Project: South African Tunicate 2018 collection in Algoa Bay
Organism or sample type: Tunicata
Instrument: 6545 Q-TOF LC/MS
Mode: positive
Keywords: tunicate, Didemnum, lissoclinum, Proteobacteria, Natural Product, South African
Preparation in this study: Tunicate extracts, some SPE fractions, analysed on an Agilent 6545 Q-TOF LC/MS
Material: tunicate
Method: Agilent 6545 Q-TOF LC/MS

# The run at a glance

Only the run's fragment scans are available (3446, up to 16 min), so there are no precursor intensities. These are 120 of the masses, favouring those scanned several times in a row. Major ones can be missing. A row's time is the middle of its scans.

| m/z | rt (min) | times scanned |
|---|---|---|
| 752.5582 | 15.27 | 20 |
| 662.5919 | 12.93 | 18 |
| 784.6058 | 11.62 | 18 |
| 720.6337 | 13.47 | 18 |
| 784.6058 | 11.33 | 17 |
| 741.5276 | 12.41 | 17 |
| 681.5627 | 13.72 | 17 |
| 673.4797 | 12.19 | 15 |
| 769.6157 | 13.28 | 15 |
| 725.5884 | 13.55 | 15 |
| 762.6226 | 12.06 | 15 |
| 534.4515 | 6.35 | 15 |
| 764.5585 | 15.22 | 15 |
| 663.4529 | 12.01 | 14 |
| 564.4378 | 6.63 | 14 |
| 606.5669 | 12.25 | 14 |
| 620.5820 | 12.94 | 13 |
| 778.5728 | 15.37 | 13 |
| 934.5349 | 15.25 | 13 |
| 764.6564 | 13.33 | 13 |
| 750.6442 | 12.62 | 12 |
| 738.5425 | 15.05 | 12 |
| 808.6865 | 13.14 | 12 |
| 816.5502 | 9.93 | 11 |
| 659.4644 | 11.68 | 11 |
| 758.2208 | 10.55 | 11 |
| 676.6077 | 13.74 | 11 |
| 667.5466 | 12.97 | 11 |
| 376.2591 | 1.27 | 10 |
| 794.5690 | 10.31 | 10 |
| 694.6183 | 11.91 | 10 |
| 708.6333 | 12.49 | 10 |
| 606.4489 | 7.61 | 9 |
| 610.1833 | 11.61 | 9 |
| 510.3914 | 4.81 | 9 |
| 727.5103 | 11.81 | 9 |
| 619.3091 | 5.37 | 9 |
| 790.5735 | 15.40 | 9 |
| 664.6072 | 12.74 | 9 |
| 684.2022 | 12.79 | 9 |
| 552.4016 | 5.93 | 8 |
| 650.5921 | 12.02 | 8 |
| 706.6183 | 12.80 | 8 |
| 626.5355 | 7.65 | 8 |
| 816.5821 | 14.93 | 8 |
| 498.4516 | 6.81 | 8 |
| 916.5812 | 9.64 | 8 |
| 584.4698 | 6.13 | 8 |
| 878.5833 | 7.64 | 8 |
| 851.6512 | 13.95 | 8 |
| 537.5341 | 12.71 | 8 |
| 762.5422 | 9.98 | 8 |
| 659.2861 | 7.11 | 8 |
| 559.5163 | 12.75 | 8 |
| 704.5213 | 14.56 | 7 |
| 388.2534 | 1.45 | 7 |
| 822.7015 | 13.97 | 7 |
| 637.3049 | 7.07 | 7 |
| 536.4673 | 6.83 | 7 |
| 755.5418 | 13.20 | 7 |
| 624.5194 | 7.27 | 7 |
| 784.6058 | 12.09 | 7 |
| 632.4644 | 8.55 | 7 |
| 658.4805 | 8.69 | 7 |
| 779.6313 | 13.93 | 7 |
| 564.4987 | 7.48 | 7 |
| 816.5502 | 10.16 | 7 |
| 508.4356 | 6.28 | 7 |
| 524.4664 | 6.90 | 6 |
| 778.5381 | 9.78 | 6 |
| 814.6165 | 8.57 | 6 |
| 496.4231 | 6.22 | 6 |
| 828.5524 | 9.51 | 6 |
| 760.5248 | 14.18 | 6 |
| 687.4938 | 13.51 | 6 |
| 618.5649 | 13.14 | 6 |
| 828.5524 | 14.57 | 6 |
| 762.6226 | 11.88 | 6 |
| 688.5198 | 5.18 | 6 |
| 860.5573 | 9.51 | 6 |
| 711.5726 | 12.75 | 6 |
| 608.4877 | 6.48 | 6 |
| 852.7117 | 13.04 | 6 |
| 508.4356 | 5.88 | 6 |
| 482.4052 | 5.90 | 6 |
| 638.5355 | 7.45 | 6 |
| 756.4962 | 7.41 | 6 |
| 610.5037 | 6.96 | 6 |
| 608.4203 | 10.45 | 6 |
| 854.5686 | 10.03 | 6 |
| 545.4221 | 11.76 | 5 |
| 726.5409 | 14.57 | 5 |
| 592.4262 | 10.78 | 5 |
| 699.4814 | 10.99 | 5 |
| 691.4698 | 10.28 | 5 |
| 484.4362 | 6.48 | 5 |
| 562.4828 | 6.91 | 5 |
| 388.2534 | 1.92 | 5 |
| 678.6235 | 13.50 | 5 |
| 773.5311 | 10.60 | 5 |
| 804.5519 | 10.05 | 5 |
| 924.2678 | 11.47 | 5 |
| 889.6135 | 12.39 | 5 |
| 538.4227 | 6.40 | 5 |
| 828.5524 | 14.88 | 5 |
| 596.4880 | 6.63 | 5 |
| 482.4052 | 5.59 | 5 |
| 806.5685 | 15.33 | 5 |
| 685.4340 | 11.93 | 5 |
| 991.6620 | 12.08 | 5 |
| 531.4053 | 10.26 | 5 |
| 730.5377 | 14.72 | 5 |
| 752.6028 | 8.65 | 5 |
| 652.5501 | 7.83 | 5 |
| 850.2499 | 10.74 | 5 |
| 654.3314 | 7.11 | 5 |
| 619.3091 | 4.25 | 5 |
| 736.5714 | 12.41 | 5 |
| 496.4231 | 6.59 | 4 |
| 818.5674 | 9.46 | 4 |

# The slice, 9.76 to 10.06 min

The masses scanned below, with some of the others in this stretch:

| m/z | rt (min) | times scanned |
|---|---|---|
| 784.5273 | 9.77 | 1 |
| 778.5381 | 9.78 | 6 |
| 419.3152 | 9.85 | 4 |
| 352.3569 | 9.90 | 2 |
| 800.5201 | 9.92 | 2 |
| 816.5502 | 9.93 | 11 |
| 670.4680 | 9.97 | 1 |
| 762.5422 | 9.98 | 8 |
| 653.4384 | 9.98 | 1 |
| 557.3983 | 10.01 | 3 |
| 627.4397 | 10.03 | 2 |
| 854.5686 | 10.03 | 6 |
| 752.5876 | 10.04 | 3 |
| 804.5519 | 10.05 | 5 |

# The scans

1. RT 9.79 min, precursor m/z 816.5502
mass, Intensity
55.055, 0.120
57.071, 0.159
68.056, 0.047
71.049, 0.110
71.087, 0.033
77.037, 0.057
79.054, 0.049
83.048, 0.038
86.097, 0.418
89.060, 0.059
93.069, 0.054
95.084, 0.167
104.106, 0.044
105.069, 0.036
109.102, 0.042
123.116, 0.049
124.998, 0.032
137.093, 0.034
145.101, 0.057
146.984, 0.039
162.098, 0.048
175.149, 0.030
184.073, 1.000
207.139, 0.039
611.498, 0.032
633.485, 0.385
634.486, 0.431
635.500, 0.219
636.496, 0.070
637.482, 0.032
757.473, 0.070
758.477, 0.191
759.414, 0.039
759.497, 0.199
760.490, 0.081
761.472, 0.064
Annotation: The ion is C45H80NNaO8P+.
Peak formulas, by exact mass: m/z 760.490 C41H72NNaO8P+ (C4H8 lost); m/z 758.477 C41H70NNaO8P+ (C4H10 lost); m/z 757.473 C42H71NaO8P+ (C3H9N lost); m/z 145.101 C11H13+; m/z 123.116 C9H15+; m/z 109.102 C8H13+; m/z 93.069 C7H9+; m/z 86.097 C5H12N+; m/z 79.054 C6H7+; m/z 71.049 C4H7O+; m/z 55.055 C4H7+

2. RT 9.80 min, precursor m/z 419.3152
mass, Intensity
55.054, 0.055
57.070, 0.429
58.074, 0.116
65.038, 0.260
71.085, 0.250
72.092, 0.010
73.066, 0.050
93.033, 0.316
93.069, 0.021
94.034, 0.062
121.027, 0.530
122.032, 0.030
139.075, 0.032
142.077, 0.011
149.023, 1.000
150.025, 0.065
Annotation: Level 2: Diisononyl phthalate | C26H42O4 | [M+H]+ | C(CCCCOC(=O)c1ccccc1C(=O)OCCCCCCC(C)C)CC(C)C Stereochemistry is not determined.
Peak formulas, by exact mass: m/z 149.023 C8H5O3+; m/z 121.027 C7H5O2+; m/z 93.033 C6H5O+; m/z 71.085 C5H11+; m/z 65.038 C5H5+; m/z 57.070 C4H9+

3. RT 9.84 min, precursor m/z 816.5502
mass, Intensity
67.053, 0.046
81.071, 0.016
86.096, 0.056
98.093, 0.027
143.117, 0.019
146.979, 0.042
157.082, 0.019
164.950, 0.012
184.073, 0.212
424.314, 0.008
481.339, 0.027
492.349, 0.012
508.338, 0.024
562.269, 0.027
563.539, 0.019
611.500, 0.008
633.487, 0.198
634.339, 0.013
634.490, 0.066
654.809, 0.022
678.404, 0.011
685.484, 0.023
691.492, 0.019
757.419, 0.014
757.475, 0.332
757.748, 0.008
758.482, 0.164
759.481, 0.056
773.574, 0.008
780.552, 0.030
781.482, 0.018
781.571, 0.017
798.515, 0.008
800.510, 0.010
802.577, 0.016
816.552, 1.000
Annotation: C45H80NNaO8P+; most likely C45H80NO8P as [M+Na]+. No structure assigned.
Peak formulas, by exact mass: m/z 816.552 precursor; m/z 757.475 C42H71NaO8P+ (C3H9N lost); m/z 86.096 C5H12N+; m/z 67.053 C5H7+

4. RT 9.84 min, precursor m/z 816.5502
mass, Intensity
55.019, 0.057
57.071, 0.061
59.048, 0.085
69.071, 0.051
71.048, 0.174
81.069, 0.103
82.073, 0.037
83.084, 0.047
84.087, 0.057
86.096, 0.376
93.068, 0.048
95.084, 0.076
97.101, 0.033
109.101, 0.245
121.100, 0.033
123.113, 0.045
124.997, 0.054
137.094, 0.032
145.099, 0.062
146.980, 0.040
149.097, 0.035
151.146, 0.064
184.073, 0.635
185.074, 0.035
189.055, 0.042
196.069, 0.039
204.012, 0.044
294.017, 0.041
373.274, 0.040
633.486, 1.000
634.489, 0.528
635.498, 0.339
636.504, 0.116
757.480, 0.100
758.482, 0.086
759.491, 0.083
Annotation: C45H80NNaO8P+; most likely C45H80NO8P as [M+Na]+. No structure assigned.
Peak formulas, by exact mass: m/z 759.491 C42H73NaO8P+ (C3H7N lost); m/z 757.480 C42H71NaO8P+ (C3H9N lost); m/z 373.274 C24H37O3+; m/z 189.055 C11H9O3+; m/z 109.101 C8H13+; m/z 95.084 C7H11+; m/z 86.096 C5H12N+; m/z 81.069 C6H9+; m/z 71.048 C4H7O+; m/z 57.071 C4H9+

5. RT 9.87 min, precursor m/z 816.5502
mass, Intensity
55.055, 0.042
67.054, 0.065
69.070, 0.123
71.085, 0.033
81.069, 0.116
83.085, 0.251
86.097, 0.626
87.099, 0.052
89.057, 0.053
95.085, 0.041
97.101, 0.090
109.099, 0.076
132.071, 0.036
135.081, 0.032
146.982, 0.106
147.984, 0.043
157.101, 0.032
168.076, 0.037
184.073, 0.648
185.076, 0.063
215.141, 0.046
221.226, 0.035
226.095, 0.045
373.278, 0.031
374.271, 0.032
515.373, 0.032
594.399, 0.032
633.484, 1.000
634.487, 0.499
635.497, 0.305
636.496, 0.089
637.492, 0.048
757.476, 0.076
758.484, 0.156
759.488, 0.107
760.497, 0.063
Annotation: C45H80NNaO8P+; most likely C45H80NO8P as [M+Na]+. No structure assigned.
Peak formulas, by exact mass: m/z 758.484 C42H72NaO8P+•; m/z 757.476 C42H71NaO8P+ (C3H9N lost); m/z 215.141 C13H20NaO+; m/z 146.982 C2H5NaO4P+; m/z 97.101 C7H13+; m/z 95.085 C7H11+; m/z 86.097 C5H12N+; m/z 83.085 C6H11+; m/z 69.070 C5H9+; m/z 67.054 C5H7+; m/z 55.055 C4H7+

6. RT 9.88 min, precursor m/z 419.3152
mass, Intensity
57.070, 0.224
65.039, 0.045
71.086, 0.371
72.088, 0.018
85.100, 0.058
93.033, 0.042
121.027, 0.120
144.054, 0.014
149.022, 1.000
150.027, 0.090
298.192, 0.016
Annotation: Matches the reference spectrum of Diisononyl phthalate. Formula C26H42O4, ion [M+H]+, structure CC(C)CCCCCCOC(=O)c1ccccc1C(=O)OCCCCCCC(C)C. A positional isomer or stereoisomer could give the same spectrum.
Peak formulas, by exact mass: m/z 149.022 C8H5O3+; m/z 93.033 C6H5O+; m/z 71.086 C5H11+; m/z 65.039 C5H5+; m/z 57.070 C4H9+

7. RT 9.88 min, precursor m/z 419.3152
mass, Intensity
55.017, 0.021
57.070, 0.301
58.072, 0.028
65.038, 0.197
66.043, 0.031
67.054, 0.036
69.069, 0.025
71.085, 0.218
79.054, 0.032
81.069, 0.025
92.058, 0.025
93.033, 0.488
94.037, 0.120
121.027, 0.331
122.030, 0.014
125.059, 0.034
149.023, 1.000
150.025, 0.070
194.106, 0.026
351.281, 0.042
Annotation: Level 2: Diisononyl phthalate | C26H42O4 | [M+H]+ | CC(C)CCCCCCOC(=O)c1ccccc1C(=O)OCCCCCCC(C)C Stereochemistry is not determined.
Peak formulas, by exact mass: m/z 149.023 C8H5O3+; m/z 121.027 C7H5O2+; m/z 93.033 C6H5O+; m/z 71.085 C5H11+; m/z 65.038 C5H5+; m/z 57.070 C4H9+

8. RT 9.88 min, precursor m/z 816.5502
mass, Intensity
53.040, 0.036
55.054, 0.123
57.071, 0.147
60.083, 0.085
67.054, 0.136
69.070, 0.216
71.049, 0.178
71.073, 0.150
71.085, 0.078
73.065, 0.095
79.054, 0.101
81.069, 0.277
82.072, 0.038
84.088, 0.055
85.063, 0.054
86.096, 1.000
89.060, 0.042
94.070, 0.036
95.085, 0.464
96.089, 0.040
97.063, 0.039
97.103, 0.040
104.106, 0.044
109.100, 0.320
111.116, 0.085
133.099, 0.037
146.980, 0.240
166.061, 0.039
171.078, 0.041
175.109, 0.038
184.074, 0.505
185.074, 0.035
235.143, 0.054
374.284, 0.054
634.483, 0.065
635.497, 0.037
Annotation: Ion formula probably C45H80NNaO8P+.
Peak formulas, by exact mass: m/z 374.284 C27H36N+; m/z 111.116 C8H15+; m/z 109.100 C8H13+; m/z 95.085 C7H11+; m/z 86.096 C5H12N+; m/z 81.069 C6H9+; m/z 79.054 C6H7+; m/z 73.065 C4H9O+; m/z 71.085 C5H11+; m/z 71.049 C4H7O+; m/z 69.070 C5H9+; m/z 67.054 C5H7+; m/z 57.071 C4H9+; m/z 55.054 C4H7+

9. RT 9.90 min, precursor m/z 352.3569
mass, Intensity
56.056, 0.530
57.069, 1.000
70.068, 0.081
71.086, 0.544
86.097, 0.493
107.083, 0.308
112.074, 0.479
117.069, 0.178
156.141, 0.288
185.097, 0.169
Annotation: The ion is C23H46NO+. This scan alone may not settle the call.

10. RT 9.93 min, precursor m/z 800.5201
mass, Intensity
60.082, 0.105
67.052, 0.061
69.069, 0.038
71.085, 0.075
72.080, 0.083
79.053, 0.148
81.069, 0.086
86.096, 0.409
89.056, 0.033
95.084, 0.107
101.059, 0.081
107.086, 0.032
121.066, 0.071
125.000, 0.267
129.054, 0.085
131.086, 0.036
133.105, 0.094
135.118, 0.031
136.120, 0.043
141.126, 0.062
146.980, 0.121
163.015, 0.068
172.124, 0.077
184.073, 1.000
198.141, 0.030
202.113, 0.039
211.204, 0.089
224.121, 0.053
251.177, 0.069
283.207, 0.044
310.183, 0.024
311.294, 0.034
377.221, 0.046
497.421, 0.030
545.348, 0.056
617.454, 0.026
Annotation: Ion formula probably C46H75NO8P+.
Peak formulas, by exact mass: m/z 251.177 C12H28O3P+; m/z 211.204 C14H27O+; m/z 163.015 C5H8O4P+; m/z 129.054 C6H9O3+; m/z 125.000 C2H6O4P+; m/z 121.066 C8H9O+; m/z 101.059 C5H9O2+; m/z 86.096 C5H12N+; m/z 72.080 C4H10N+; m/z 71.085 C5H11+; m/z 60.082 C3H10N+

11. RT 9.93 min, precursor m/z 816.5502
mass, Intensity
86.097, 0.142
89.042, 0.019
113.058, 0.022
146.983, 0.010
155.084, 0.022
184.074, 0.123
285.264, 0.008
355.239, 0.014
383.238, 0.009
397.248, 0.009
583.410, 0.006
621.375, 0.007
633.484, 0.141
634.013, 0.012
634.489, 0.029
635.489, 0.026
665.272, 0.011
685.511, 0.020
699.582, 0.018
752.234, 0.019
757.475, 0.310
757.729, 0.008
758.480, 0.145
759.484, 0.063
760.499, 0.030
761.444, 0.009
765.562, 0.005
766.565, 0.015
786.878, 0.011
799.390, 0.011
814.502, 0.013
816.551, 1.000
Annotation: Ion formula probably C45H80NNaO8P+.
Peak formulas, by exact mass: m/z 816.551 precursor; m/z 757.475 C42H71NaO8P+ (C3H9N lost); m/z 113.058 C4H10NaO2+; m/z 86.097 C5H12N+

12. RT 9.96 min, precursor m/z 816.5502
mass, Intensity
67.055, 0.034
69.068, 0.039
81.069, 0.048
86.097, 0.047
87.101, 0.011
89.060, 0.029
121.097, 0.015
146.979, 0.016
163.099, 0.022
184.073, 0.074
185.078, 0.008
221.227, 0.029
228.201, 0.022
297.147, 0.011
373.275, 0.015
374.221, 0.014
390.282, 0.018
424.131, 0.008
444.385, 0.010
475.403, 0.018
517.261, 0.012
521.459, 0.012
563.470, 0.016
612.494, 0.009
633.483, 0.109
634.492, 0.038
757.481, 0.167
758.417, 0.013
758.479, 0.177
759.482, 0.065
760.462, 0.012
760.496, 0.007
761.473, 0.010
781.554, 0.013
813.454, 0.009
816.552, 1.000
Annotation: Ion formula probably C45H80NNaO8P+.
Peak formulas, by exact mass: m/z 816.552 precursor; m/z 757.481 C42H71NaO8P+ (C3H9N lost); m/z 444.385 C29H50NO2+; m/z 221.227 C16H29+; m/z 163.099 C10H13NO+•; m/z 86.097 C5H12N+

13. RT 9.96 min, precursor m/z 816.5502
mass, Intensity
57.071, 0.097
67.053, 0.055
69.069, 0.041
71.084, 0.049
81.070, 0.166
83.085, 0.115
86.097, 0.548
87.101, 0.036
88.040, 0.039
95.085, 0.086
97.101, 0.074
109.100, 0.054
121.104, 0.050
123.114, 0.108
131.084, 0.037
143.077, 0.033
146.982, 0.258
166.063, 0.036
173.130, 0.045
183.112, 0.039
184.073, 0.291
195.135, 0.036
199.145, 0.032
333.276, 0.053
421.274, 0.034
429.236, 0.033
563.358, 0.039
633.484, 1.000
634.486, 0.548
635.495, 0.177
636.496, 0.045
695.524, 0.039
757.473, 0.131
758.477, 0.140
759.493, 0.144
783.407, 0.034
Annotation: C45H80NNaO8P+; most likely C45H80NO8P as [M+Na]+. No structure assigned.
Peak formulas, by exact mass: m/z 759.493 C42H73NaO8P+ (C3H7N lost); m/z 333.276 C20H38NaO2+; m/z 146.982 C2H5NaO4P+; m/z 97.101 C7H13+; m/z 95.085 C7H11+; m/z 86.097 C5H12N+; m/z 83.085 C6H11+; m/z 81.070 C6H9+; m/z 69.069 C5H9+; m/z 67.053 C5H7+; m/z 57.071 C4H9+

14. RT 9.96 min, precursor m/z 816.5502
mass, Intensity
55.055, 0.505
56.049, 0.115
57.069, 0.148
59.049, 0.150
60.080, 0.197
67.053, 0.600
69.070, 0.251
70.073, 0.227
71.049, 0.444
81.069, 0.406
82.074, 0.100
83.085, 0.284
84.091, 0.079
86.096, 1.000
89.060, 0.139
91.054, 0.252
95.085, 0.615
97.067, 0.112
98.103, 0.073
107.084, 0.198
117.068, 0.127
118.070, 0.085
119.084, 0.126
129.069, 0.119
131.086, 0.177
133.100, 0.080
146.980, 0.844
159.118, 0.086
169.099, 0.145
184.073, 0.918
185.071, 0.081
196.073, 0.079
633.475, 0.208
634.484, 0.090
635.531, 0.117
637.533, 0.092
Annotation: Ion formula probably C45H80NNaO8P+. This scan alone may not settle the call.
Peak formulas, by exact mass: m/z 159.118 C12H15+; m/z 133.100 C10H13+; m/z 131.086 C10H11+; m/z 129.069 C10H9+; m/z 95.085 C7H11+; m/z 91.054 C7H7+; m/z 86.096 C5H12N+; m/z 83.085 C6H11+; m/z 81.069 C6H9+; m/z 71.049 C4H7O+; m/z 69.070 C5H9+; m/z 67.053 C5H7+; m/z 59.049 C3H7O+; m/z 57.069 C4H9+; m/z 56.049 C3H6N+; m/z 55.055 C4H7+

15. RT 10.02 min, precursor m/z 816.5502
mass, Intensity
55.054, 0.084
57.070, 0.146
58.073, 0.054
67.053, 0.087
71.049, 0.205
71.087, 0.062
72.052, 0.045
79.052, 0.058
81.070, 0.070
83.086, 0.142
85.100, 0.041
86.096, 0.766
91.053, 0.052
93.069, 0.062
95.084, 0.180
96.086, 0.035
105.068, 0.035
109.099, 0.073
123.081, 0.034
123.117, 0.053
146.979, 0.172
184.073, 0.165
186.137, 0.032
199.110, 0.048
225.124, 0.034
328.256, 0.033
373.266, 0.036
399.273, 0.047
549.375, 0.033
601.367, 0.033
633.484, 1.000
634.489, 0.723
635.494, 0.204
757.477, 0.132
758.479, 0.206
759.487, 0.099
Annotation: C45H80NNaO8P+; most likely C45H80NO8P as [M+Na]+. No structure assigned. Likely class: Glycerophospholipids.
Peak formulas, by exact mass: m/z 757.477 C42H71NaO8P+ (C3H9N lost); m/z 123.117 C9H15+; m/z 93.069 C7H9+; m/z 86.096 C5H12N+; m/z 85.100 C6H13+; m/z 83.086 C6H11+; m/z 81.070 C6H9+; m/z 71.049 C4H7O+; m/z 67.053 C5H7+; m/z 57.070 C4H9+; m/z 55.054 C4H7+

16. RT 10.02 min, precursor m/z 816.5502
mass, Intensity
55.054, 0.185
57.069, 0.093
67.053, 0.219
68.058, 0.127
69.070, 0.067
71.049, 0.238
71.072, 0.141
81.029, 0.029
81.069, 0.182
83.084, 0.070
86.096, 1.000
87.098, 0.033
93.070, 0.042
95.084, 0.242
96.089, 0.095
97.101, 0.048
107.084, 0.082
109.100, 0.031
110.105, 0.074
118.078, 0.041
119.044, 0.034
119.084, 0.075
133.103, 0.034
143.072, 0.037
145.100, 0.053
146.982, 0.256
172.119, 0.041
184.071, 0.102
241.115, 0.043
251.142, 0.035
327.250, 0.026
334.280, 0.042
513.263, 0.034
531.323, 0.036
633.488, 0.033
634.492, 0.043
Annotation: Ion formula probably C45H80NNaO8P+.
Peak formulas, by exact mass: m/z 146.982 C2H5NaO4P+; m/z 97.101 C7H13+; m/z 93.070 C7H9+; m/z 86.096 C5H12N+; m/z 81.069 C6H9+; m/z 71.049 C4H7O+; m/z 69.070 C5H9+; m/z 67.053 C5H7+; m/z 57.069 C4H9+; m/z 55.054 C4H7+

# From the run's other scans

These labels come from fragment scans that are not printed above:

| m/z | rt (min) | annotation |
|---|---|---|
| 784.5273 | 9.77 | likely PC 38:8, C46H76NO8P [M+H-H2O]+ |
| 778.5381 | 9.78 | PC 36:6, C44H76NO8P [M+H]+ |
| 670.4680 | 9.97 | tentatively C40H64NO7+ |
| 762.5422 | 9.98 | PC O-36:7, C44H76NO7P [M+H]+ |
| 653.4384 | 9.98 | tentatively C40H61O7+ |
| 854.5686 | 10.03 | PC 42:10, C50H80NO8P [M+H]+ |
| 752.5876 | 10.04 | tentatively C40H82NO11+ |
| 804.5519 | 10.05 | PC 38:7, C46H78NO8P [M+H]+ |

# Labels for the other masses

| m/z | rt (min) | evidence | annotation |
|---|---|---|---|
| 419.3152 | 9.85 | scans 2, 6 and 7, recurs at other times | putatively Diisononyl phthalate or an isomer, C26H42O4 [M+H]+, usually a lab contaminant (perhaps background, or a peak's tail) |
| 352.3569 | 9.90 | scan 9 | probably C23H46NO+ |
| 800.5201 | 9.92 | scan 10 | tentatively C46H75NO8P+ |
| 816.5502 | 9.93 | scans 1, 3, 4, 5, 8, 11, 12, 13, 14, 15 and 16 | probably C45H80NO8P [M+Na]+ |
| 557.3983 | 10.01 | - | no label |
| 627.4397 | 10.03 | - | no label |